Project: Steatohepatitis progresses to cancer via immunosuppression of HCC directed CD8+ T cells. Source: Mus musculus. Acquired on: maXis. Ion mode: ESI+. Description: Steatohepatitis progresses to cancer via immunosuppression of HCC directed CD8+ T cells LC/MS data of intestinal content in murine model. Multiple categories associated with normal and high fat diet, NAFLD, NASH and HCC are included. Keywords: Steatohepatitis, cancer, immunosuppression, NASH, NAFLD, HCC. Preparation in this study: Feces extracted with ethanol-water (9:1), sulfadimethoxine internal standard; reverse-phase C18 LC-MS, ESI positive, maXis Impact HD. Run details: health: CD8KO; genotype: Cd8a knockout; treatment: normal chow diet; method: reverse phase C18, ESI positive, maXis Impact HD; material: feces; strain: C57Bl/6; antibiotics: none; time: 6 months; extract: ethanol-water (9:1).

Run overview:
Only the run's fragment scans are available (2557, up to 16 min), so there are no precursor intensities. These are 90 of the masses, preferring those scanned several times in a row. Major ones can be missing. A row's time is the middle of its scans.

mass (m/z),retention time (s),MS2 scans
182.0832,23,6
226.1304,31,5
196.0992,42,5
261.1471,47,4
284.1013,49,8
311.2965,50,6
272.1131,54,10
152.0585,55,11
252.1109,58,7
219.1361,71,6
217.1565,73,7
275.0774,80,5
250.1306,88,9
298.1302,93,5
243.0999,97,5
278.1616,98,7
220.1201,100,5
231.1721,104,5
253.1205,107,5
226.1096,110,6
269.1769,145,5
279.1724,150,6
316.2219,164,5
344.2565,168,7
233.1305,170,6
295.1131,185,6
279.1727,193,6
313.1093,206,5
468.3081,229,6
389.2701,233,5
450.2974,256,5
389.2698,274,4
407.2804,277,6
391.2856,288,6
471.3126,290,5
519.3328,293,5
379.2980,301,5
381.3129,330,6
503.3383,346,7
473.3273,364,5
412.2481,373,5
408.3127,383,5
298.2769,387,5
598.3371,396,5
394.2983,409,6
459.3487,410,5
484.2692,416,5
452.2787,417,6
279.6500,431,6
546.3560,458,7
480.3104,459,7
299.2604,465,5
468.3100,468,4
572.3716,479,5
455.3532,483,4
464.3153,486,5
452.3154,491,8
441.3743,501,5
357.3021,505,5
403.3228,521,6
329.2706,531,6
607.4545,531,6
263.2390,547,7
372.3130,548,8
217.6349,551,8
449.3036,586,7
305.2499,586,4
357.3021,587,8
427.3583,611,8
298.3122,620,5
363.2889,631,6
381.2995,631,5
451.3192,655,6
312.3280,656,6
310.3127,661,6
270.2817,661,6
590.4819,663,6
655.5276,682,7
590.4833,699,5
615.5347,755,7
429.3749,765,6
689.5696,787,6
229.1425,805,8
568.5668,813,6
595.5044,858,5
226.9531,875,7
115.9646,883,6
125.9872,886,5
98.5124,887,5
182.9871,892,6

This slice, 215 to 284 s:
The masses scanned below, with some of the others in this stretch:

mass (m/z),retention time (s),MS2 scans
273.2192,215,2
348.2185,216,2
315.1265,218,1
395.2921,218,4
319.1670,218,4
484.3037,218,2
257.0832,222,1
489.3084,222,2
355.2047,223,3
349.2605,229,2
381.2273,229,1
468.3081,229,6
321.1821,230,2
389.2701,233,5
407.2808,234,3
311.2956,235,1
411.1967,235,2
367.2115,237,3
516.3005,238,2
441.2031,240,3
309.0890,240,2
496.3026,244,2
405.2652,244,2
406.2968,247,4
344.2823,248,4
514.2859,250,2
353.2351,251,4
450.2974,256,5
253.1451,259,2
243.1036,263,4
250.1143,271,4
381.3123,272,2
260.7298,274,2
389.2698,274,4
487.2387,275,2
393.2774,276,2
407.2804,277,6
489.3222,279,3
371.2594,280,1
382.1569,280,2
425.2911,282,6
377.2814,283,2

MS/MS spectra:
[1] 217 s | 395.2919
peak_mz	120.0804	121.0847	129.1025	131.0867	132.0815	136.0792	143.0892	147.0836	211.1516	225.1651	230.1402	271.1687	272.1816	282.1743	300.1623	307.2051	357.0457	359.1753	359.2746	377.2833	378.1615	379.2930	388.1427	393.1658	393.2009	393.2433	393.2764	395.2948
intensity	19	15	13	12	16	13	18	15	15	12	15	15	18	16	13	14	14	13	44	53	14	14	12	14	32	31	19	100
Best ion formula, uncertain: C22H39N2O4+. A better scan would help confirm this.

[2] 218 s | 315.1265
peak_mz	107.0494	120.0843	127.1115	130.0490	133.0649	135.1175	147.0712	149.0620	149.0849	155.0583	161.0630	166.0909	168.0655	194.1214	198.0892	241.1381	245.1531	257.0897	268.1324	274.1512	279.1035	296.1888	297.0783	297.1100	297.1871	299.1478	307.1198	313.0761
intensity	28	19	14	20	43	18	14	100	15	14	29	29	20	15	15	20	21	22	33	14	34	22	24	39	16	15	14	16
Composition C18H19O5+; not identified further. A better scan would help confirm this. Much of the strong signal is not assigned to this ion.

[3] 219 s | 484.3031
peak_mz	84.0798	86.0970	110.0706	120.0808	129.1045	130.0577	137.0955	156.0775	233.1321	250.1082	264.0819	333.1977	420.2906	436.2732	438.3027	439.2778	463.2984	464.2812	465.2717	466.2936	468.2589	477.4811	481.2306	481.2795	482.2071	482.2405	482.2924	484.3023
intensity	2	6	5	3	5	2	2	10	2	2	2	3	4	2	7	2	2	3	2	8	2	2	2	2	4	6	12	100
Formula candidates: C29H42NO5+, score 0.41; C24H42N3O7+, score 0.32. Precursor loses H2O to 466.2936, CH2O2 + H2O to 420.2906. By mass alone: 86.0970 C5H12N+, 84.0798 C5H10N+. Possible markers: 86.0970 (leucine or isoleucine immonium), 84.0798 (lysine or pipecolate immonium).

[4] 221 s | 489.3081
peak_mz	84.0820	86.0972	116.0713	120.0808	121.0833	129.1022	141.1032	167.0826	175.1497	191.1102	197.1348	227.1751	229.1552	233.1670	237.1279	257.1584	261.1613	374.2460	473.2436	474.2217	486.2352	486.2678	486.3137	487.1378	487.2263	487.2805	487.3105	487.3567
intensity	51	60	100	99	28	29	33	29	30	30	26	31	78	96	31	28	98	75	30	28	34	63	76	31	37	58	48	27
By mass alone: 116.0713 C5H10NO2+, 86.0972 C5H12N+, 84.0820 C5H10N+. Possible markers: 86.0972 (leucine or isoleucine immonium), 84.0820 (lysine or pipecolate immonium).

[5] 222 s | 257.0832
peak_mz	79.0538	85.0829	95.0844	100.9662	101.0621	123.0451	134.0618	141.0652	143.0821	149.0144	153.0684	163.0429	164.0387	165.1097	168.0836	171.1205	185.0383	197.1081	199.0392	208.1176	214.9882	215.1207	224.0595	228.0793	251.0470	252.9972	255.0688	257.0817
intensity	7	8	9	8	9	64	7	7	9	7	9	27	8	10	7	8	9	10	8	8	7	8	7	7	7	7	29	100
Composition C15H13O4+; not identified further. A better scan would help confirm this.

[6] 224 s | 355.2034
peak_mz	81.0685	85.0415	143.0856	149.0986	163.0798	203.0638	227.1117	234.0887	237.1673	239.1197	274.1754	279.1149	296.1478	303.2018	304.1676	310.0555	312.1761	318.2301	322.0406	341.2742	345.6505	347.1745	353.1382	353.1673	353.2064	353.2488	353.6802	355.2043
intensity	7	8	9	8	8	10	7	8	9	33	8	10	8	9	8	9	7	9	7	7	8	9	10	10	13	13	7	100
Best ion formula, uncertain: C21H27N2O3+. A better scan would help confirm this.

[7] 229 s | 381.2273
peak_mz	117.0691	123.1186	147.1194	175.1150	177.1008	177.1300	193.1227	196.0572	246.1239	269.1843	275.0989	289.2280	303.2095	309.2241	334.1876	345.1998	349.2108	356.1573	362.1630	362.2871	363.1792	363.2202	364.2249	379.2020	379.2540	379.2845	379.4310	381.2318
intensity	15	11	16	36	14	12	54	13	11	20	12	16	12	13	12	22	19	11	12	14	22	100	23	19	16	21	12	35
Composition C21H33O6+; not identified further. A better scan would help confirm this. Much of the strong signal is not assigned to this ion.

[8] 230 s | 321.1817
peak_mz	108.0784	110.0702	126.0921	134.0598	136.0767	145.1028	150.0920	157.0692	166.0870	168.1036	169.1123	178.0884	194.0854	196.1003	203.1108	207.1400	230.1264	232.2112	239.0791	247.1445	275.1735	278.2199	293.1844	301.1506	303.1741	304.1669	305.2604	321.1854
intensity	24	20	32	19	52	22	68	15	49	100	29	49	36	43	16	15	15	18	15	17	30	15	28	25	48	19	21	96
Best ion formula, uncertain: C17H25N2O4+. (p = 0.57).
Assigned peaks:
  m/z 126.0921 C7H12NO+
  m/z 134.0598 C8H8NO+
  m/z 136.0767 C8H10NO+
  m/z 145.1028 C11H13+
  m/z 150.0920 C9H12NO+
  m/z 166.0870 C9H12NO2+
  m/z 168.1036 C9H14NO2+
  m/z 178.0884 C10H12NO2+
  m/z 207.1400 C13H19O2+
  m/z 247.1445 C14H19N2O2+ (C3H6O2 lost)
  m/z 303.1741 C17H23N2O3+ (H2O lost)
  m/z 321.1854 precursor

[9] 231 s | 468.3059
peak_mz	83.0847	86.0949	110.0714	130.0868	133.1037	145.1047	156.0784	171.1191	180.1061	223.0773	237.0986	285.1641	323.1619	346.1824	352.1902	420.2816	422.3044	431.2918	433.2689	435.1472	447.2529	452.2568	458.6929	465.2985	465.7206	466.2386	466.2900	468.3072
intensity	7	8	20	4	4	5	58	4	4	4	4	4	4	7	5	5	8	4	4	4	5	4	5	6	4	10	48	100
Best ion formula, uncertain: C24H42N3O6+. A better scan would help confirm this. (p = 0.81).
Assigned peaks:
  m/z 83.0847 C6H11+
  m/z 110.0714 C5H8N3+
  m/z 130.0868 C6H12NO2+
  m/z 156.0784 C6H10N3O2+
  m/z 171.1191 C13H15+
  m/z 223.0773 C15H11O2+
  m/z 323.1619 C16H23N2O5+
  m/z 352.1902 C17H26N3O5+
  m/z 422.3044 C23H40N3O4+ (CH2O2 lost)
  m/z 433.2689 C24H37N2O5+ (H2O + NH3 lost)
  m/z 468.3072 precursor

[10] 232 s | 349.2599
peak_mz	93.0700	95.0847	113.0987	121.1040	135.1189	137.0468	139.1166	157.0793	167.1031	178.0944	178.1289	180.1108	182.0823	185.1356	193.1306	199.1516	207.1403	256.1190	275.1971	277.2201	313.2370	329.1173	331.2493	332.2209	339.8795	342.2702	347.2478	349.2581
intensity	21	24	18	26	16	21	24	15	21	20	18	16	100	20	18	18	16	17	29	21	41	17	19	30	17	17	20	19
Best ion formula, uncertain: C18H37O6+. Much of the strong signal is not assigned to this ion.

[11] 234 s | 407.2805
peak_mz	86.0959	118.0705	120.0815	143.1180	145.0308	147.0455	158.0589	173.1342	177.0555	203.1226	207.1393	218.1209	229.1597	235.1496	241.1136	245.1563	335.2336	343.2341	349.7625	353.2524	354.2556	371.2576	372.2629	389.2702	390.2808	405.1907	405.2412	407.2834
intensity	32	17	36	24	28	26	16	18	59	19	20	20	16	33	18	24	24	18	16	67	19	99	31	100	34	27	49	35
Precursor loses H2O to 389.2702, 3 H2O to 353.2524. By mass alone: 173.1342 C13H17+, 120.0815 C8H10N+, 86.0959 C5H12N+. Possible markers: 120.0815 (phenylalanine immonium), 86.0959 (leucine or isoleucine immonium).

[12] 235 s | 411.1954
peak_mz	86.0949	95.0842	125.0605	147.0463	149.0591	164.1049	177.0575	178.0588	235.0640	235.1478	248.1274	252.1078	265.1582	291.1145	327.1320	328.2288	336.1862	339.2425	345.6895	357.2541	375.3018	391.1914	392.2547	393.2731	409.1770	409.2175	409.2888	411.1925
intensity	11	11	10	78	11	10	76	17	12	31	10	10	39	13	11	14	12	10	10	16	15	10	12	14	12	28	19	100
Ion C23H27N2O5+, likely [M+H]+ of C23H26N2O5; structure open. A better scan would help confirm this. (p = 0.81).
Possible structures for C23H26N2O5 [M+H]+ (probability):
  COc1cc(C=CC(=O)NCCCCNC(=O)C=Cc2ccc(O)cc2)ccc1O, p=31%
  not listed, p=69%
Assigned peaks:
  m/z 125.0605 C7H9O2+
  m/z 147.0463 C9H7O2+
  m/z 149.0591 C9H9O2+
  m/z 235.1478 C18H19+
  m/z 248.1274 C14H18NO3+
  m/z 291.1145 C18H15N2O2+
  m/z 411.1925 precursor

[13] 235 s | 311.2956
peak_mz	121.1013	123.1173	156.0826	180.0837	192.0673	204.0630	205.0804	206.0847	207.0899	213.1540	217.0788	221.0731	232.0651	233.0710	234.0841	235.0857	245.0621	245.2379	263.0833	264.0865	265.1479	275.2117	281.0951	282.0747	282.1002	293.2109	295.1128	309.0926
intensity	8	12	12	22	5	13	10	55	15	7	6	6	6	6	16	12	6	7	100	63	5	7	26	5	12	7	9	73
Best ion formula, uncertain: C20H39O2+. A better scan would help confirm this. Much of the strong signal is not assigned to this ion.

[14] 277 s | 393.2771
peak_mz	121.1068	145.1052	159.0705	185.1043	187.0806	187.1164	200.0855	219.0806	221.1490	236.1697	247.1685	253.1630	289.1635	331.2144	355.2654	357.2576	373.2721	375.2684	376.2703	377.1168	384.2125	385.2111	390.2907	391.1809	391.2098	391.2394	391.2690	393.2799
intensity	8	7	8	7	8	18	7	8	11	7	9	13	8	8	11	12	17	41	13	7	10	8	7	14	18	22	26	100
Precursor loses H2O to 375.2684, HF to 373.2721, 2 H2O to 357.2576.

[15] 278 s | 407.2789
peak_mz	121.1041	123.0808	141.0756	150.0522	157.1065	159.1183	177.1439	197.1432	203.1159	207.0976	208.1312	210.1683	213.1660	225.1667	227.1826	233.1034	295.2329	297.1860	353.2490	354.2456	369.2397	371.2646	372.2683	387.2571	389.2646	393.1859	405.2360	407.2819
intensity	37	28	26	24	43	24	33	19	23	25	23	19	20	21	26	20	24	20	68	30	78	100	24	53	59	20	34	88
Composition C24H39O5+; not identified further. Much of the strong signal is not assigned to this ion.

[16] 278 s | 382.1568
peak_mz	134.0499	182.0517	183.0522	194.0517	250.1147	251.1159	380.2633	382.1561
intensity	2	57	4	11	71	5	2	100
Likely CSc1nc(NCC=C(C)C)c2ncn(C3OC(CO)C(O)C3O)c2n1 (C16H23N5O4S, [M+H]+). (p = 0.75).
Possible structures for C16H23N5O4S [M+H]+ (probability):
  CSc1nc(NCC=C(C)C)c2ncn(C3OC(CO)C(O)C3O)c2n1, p=75%
  not listed, p=25%
Assigned peaks:
  m/z 194.0517 C7H8N5S+
  m/z 250.1147 C11H16N5S+ from *n1cnc2c(NCC=C(C)C)nc(SC)nc21
  m/z 382.1561 precursor

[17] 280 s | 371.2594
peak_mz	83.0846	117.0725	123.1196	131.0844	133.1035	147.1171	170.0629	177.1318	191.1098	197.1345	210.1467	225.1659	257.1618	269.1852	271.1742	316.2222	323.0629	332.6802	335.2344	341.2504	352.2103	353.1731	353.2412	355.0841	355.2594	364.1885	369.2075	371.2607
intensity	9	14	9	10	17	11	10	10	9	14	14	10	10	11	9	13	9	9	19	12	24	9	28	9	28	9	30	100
Composition C24H35O3+; not identified further. A better scan would help confirm this.

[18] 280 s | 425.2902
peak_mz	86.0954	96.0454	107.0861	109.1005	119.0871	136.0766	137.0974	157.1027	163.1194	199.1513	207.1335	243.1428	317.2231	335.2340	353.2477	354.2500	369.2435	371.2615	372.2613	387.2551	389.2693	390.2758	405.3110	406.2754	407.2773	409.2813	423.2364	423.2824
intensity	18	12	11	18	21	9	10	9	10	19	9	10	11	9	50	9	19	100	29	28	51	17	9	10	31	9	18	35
Precursor loses 2 H2O to 389.2693, 3 H2O to 371.2615. By mass alone: 157.1027 C12H13+, 119.0871 C9H11+, 107.0861 C8H11+, 86.0954 C5H12N+. Possible markers: 86.0954 (leucine or isoleucine immonium).

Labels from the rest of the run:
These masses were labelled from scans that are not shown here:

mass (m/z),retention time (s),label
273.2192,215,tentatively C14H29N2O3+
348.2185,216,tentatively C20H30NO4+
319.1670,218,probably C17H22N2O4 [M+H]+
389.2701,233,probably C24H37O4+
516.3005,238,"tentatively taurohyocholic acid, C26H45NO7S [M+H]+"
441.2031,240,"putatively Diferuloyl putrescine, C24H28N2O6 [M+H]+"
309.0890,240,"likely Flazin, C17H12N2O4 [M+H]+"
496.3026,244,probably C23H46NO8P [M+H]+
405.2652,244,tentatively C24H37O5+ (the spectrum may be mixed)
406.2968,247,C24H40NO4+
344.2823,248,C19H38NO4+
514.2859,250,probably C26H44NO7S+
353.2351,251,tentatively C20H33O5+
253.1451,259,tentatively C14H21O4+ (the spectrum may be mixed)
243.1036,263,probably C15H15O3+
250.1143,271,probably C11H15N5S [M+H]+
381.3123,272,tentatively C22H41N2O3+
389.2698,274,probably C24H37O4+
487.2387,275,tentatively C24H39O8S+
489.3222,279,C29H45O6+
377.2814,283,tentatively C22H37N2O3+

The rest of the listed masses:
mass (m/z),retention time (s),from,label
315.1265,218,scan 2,probably C18H19O5+ (the spectrum may be mixed)
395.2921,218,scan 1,tentatively C22H39N2O4+
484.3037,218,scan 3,unknown
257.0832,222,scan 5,probably C15H13O4+
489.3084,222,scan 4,unknown
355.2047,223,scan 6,tentatively C21H27N2O3+
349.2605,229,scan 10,tentatively C18H37O6+ (the spectrum may be mixed)
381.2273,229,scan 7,probably C21H33O6+ (the spectrum may be mixed)
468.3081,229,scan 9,tentatively C24H42N3O6+
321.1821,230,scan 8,tentatively C17H25N2O4+
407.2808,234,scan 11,unknown
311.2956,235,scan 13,tentatively C20H39O2+ (the spectrum may be mixed)
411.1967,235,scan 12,probably C23H26N2O5 [M+H]+
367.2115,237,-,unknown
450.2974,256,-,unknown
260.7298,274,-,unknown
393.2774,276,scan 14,unknown
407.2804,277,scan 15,probably C24H39O5+ (the spectrum may be mixed)
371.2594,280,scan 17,probably C24H35O3+
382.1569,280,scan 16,"likely CSc1nc(NCC=C(C)C)c2ncn(C3OC(CO)C(O)C3O)c2n1, C16H23N5O4S [M+H]+"
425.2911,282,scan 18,unknown